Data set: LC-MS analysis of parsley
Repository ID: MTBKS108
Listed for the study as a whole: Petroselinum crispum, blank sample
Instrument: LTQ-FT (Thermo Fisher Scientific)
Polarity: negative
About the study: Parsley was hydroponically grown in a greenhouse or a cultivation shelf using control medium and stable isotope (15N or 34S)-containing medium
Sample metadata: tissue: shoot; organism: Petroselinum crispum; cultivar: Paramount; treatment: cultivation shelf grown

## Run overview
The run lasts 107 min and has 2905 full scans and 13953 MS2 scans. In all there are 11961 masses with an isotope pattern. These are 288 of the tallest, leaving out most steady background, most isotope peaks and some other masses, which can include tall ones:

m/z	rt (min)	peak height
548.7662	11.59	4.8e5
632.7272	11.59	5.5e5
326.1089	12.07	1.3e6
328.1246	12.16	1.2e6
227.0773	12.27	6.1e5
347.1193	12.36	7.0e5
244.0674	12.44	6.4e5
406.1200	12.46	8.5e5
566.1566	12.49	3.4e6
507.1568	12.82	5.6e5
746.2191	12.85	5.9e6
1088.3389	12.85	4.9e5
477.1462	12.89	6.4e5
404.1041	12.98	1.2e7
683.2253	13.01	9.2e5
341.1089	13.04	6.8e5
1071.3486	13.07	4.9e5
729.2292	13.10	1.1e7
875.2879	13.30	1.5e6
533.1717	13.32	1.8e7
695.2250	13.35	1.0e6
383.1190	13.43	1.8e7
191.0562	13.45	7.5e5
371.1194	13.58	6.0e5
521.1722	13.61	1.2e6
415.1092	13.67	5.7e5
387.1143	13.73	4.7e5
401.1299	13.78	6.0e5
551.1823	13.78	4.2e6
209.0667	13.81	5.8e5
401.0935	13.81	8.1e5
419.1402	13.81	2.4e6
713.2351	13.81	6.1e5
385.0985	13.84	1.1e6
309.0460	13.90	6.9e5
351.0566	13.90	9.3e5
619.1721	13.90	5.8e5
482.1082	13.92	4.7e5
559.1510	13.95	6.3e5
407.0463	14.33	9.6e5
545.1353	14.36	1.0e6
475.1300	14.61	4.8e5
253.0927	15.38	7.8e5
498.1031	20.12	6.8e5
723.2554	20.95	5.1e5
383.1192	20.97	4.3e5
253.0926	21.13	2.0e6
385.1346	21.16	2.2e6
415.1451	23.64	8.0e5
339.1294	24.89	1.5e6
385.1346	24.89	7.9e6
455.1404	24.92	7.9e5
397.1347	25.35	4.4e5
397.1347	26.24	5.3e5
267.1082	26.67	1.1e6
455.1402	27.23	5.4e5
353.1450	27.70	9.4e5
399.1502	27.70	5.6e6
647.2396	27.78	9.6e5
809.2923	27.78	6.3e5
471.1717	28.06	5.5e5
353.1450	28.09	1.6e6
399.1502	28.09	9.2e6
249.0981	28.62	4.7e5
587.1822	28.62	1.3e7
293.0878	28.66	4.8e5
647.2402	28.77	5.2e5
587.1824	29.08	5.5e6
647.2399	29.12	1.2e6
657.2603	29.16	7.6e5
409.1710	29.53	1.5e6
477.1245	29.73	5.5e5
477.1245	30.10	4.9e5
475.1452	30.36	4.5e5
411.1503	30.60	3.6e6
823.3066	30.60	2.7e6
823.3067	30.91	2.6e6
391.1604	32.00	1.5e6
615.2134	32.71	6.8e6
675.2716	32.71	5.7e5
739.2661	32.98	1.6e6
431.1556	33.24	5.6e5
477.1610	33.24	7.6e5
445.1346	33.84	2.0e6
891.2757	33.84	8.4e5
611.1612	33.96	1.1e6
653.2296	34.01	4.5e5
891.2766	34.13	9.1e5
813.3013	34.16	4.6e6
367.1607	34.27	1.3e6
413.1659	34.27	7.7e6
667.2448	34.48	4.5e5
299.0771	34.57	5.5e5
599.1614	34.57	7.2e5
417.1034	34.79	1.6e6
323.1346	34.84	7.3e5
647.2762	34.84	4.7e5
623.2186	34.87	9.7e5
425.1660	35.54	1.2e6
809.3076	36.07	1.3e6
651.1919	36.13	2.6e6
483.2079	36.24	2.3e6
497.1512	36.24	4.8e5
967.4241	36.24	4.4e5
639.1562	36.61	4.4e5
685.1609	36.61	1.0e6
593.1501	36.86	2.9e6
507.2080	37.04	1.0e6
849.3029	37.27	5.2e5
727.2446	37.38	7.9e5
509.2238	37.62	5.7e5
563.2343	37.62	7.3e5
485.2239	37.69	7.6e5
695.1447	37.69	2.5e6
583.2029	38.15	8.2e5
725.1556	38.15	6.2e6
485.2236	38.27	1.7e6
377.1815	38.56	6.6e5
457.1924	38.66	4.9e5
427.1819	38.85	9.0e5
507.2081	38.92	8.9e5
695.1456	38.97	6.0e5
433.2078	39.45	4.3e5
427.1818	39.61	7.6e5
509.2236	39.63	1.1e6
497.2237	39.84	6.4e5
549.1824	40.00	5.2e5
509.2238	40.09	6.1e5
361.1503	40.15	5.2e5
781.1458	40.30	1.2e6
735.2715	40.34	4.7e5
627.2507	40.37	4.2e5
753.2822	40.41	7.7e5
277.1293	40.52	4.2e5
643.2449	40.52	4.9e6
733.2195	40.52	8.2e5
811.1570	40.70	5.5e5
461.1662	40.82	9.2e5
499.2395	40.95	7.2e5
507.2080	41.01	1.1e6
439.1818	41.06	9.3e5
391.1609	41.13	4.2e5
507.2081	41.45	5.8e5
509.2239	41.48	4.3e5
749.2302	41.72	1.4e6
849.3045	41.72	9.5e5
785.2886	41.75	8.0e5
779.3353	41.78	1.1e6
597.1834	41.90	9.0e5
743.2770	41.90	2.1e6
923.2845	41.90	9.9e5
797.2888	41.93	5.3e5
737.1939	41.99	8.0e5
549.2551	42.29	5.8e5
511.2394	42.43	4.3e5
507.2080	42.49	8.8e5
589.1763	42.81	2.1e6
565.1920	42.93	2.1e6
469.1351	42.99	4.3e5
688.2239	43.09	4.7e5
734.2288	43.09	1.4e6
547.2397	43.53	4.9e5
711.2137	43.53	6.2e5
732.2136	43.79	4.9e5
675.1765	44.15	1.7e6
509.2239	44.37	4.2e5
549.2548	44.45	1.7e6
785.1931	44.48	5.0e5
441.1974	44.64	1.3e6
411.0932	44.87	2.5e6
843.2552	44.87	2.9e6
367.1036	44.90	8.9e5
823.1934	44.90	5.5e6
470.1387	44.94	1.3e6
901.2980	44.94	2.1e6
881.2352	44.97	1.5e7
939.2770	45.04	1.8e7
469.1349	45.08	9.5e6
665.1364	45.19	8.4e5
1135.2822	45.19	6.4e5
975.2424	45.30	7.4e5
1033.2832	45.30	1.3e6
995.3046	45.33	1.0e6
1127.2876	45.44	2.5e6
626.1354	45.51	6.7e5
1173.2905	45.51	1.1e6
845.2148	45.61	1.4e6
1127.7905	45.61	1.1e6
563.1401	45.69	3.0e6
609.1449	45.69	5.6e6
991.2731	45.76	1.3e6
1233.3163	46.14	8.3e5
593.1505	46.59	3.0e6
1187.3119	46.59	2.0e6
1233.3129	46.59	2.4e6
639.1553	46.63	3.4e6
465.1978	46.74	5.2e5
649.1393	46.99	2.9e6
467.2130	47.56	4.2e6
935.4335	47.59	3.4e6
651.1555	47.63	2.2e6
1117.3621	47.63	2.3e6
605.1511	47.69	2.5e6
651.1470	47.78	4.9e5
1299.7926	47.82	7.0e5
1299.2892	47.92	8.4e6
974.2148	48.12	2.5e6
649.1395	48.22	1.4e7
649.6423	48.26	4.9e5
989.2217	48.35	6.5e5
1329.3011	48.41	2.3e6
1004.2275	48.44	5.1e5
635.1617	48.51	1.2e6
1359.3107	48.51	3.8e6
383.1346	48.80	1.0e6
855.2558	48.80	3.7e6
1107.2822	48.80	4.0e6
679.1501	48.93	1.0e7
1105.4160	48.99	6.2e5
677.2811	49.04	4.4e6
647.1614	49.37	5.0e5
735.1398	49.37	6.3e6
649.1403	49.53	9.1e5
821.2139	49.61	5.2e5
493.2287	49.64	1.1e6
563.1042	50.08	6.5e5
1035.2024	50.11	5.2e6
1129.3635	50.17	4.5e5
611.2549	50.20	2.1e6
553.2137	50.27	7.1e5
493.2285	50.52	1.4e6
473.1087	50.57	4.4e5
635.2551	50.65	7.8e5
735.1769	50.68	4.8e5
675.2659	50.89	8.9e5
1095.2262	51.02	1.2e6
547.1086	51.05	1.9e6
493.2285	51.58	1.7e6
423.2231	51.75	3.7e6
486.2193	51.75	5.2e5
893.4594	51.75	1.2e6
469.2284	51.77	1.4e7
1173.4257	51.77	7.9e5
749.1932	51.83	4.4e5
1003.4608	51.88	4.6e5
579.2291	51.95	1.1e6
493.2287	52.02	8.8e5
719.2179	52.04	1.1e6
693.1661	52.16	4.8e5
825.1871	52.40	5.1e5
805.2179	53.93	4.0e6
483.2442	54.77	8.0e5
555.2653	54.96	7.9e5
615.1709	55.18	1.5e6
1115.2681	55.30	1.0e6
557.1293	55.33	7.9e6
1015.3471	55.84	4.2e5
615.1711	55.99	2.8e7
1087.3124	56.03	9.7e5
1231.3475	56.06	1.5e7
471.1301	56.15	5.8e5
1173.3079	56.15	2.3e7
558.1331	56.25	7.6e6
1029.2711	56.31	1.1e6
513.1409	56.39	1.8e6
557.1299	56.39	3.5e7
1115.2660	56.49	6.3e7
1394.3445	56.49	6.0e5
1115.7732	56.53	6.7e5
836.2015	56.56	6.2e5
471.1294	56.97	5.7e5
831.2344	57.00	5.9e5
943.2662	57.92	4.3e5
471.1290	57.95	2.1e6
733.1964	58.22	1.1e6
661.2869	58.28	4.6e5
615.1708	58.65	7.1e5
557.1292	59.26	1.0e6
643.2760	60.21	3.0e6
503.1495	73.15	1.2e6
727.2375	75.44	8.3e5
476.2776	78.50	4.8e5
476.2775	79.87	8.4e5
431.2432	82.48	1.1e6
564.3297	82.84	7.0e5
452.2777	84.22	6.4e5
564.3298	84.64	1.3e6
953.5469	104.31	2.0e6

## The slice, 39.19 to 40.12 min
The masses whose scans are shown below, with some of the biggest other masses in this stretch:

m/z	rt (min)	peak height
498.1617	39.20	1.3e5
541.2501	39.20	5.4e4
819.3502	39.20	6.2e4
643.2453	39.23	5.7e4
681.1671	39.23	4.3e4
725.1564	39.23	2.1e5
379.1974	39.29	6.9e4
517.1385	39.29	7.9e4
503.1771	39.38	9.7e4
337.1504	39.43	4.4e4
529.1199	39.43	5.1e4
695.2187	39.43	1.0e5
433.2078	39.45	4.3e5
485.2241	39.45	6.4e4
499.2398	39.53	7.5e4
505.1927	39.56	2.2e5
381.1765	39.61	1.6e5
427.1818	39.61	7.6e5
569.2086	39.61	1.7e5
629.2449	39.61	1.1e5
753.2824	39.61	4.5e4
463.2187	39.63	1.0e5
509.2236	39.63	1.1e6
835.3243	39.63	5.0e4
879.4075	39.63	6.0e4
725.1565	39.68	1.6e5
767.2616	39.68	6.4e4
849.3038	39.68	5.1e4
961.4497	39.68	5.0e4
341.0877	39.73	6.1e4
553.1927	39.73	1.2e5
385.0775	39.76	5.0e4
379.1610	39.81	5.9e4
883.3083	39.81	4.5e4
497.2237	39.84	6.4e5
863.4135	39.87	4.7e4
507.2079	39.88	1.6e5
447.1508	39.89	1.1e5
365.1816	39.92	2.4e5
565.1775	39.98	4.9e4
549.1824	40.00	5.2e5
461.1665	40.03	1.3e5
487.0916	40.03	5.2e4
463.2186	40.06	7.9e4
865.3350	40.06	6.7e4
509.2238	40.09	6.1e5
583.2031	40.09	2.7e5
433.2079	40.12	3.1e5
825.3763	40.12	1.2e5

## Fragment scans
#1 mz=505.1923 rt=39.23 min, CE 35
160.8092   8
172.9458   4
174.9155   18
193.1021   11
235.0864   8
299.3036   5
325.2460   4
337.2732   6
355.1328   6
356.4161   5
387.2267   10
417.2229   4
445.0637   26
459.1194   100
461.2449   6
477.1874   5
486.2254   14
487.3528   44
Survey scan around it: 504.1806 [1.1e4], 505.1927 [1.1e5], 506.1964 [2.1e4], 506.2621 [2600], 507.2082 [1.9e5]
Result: Tentative composition C22H33O13-. Much of the strong signal is not assigned to this ion.

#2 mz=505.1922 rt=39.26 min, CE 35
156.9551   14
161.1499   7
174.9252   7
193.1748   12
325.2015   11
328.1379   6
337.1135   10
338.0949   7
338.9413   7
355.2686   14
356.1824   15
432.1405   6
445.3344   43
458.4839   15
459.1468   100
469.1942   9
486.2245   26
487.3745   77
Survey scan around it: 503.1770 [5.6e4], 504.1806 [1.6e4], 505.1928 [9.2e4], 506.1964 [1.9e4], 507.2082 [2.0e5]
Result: Tentative composition C22H33O13-. Much of the strong signal is not assigned to this ion.

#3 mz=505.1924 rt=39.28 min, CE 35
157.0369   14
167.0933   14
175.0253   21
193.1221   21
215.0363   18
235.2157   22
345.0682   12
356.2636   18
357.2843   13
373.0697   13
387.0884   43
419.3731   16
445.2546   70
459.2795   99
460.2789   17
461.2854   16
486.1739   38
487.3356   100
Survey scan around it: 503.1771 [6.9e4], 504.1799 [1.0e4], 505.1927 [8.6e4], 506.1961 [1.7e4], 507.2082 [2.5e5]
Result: Tentative composition C22H33O13-. Much of the strong signal is not assigned to this ion.

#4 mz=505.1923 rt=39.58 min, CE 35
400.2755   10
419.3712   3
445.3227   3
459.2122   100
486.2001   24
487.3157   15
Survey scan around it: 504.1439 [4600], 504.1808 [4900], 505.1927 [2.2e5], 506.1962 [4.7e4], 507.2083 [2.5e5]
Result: Tentative composition C22H33O13-. This scan alone may not settle the call. Much of the strong signal is not assigned to this ion.

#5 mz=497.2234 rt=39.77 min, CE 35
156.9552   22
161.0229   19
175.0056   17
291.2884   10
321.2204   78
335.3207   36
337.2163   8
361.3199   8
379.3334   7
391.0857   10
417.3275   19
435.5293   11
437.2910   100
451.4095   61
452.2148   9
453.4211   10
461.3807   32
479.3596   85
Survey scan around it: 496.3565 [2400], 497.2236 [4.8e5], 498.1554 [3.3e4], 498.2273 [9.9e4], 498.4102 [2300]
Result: Tentative composition C21H37O13-. This scan alone may not settle the call. Much of the strong signal is not assigned to this ion.

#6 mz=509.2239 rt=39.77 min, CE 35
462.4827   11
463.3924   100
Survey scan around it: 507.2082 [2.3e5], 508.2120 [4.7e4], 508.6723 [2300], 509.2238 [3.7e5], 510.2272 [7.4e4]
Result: Composition C22H37O13-; not identified further. This scan alone may not settle the call. Much of the strong signal is not assigned to this ion.

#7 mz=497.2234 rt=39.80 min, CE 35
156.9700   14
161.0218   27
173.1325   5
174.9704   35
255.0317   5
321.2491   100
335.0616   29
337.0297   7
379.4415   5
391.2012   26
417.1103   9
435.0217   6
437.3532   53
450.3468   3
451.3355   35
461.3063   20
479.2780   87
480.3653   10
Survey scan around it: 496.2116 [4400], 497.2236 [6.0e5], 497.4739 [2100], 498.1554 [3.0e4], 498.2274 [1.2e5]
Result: Tentative composition C21H37O13-. This scan alone may not settle the call. Much of the strong signal is not assigned to this ion.

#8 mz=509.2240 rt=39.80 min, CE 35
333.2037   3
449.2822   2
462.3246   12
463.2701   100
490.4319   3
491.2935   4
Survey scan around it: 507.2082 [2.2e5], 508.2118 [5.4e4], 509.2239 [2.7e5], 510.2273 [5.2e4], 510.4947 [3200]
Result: Composition C22H37O13-; not identified further. This scan alone may not settle the call. Much of the strong signal is not assigned to this ion.

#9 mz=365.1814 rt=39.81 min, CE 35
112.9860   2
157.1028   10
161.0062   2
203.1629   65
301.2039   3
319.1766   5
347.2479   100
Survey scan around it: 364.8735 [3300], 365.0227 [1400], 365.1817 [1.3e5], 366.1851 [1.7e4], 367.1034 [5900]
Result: Composition C16H29O9-; not identified further. This scan alone may not settle the call. Much of the strong signal is not assigned to this ion.

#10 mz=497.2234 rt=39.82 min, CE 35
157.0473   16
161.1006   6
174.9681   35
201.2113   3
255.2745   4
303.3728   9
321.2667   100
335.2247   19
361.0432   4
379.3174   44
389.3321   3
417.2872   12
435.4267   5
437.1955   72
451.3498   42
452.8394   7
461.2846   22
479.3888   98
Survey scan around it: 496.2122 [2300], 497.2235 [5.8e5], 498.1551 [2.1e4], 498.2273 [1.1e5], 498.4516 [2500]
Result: Tentative composition C21H37O13-. This scan alone may not settle the call. Much of the strong signal is not assigned to this ion.

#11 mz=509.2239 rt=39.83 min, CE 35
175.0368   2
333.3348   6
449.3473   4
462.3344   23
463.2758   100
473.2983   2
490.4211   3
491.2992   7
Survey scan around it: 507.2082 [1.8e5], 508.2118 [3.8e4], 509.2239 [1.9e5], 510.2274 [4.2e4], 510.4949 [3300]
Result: Composition C22H37O13-; not identified further. This scan alone may not settle the call. Much of the strong signal is not assigned to this ion.

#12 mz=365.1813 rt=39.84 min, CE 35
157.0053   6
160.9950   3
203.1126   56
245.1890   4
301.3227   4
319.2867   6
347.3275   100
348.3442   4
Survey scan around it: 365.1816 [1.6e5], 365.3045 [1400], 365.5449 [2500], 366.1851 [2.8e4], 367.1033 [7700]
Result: Composition C16H29O9-; not identified further. This scan alone may not settle the call. Much of the strong signal is not assigned to this ion.

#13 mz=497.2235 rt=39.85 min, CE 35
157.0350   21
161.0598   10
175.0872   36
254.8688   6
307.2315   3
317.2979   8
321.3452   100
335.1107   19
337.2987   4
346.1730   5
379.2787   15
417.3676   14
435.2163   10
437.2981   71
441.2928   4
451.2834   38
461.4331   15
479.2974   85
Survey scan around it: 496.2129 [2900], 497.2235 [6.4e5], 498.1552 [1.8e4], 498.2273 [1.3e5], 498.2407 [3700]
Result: Tentative composition C21H37O13-. This scan alone may not settle the call. Much of the strong signal is not assigned to this ion.

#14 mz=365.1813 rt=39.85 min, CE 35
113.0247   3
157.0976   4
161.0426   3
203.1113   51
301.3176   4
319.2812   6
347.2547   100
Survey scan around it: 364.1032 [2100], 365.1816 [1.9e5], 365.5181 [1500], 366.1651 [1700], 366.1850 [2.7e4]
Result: Composition C16H29O9-; not identified further. This scan alone may not settle the call. Much of the strong signal is not assigned to this ion.

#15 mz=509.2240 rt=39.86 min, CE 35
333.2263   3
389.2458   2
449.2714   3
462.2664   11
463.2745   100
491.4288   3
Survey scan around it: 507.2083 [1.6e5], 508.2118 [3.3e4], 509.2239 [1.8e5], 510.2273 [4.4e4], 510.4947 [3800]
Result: Composition C22H37O13-; not identified further. This scan alone may not settle the call. Much of the strong signal is not assigned to this ion.

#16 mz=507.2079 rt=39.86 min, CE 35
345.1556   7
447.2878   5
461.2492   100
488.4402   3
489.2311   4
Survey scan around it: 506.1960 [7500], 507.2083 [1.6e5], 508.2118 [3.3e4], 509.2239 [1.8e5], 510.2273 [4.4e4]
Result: Tentative composition C22H35O13-. This scan alone may not settle the call. Much of the strong signal is not assigned to this ion.

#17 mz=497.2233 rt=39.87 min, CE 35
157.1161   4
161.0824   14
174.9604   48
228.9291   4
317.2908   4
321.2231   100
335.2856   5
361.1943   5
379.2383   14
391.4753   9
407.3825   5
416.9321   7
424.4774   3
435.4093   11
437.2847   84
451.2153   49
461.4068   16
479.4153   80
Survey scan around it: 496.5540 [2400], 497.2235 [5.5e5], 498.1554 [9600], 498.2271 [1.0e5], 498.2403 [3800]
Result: Tentative composition C21H37O13-. This scan alone may not settle the call. Much of the strong signal is not assigned to this ion.

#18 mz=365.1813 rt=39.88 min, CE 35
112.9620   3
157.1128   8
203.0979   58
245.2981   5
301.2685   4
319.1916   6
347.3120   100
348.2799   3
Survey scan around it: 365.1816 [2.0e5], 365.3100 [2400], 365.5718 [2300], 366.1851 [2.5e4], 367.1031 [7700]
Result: Composition C16H29O9-; not identified further. This scan alone may not settle the call. Much of the strong signal is not assigned to this ion.

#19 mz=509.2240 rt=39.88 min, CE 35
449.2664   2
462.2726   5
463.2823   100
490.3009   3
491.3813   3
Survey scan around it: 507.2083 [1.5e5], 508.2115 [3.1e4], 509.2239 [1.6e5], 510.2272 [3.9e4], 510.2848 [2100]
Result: Composition C22H37O13-; not identified further. This scan alone may not settle the call. Much of the strong signal is not assigned to this ion.

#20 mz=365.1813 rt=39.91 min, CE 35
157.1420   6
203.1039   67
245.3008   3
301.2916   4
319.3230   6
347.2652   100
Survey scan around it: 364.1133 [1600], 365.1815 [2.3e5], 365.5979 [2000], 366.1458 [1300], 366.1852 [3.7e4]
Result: Composition C16H29O9-; not identified further. This scan alone may not settle the call. Much of the strong signal is not assigned to this ion.

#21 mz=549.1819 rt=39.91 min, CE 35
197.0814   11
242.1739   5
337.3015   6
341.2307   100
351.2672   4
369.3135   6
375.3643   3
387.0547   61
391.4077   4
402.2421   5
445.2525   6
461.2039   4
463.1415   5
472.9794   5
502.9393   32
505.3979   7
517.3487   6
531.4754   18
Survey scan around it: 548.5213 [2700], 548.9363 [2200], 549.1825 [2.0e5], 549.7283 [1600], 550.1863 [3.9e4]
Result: Tentative composition C23H33O15-. This scan alone may not settle the call.

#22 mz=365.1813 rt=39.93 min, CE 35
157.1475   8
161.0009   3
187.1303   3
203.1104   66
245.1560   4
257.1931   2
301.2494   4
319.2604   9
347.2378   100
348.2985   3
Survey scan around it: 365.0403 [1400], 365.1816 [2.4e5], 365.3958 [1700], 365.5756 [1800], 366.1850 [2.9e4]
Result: Composition C16H29O9-; not identified further. This scan alone may not settle the call. Much of the strong signal is not assigned to this ion.

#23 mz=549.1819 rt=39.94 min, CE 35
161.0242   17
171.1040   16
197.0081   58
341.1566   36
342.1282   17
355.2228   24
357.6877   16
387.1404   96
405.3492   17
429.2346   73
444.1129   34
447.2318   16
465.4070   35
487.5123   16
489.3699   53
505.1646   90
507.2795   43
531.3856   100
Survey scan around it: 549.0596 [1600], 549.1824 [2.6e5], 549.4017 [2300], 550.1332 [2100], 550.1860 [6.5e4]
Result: Tentative composition C23H33O15-. This scan alone may not settle the call. Much of the strong signal is not assigned to this ion.

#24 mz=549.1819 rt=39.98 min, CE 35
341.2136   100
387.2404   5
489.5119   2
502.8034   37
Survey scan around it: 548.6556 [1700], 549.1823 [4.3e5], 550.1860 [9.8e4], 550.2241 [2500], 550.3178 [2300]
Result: Tentative composition C23H33O15-. This scan alone may not settle the call. (p = 0.79)

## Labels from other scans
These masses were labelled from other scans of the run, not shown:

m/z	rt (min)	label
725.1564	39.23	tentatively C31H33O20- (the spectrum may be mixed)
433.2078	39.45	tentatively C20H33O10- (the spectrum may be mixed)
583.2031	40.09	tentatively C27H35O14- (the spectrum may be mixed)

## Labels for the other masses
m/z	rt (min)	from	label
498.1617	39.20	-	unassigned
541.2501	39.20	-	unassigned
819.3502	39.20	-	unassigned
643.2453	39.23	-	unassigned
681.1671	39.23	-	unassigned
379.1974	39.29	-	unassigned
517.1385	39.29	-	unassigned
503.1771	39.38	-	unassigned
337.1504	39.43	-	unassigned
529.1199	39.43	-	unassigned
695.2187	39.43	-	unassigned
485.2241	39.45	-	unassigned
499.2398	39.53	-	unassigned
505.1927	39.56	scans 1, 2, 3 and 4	tentatively C22H33O13- (the spectrum may be mixed)
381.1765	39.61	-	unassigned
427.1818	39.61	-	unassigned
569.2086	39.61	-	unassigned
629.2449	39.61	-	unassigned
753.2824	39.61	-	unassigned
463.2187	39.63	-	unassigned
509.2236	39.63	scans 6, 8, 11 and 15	probably C22H37O13- (the spectrum may be mixed)
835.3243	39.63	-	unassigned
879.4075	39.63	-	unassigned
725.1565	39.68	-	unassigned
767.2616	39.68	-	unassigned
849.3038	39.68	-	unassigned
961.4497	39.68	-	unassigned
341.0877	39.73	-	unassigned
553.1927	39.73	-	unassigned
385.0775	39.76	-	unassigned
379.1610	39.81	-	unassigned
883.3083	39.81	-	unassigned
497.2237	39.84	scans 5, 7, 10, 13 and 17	tentatively C21H37O13- (the spectrum may be mixed)
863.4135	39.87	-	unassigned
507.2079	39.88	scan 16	tentatively C22H35O13- (the spectrum may be mixed)
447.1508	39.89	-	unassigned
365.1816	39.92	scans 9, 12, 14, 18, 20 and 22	probably C16H29O9- (the spectrum may be mixed)
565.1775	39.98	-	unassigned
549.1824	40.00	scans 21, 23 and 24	tentatively C23H33O15-
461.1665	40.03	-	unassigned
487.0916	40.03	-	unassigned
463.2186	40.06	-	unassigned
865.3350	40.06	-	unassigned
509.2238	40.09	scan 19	probably C22H37O13- (the spectrum may be mixed)
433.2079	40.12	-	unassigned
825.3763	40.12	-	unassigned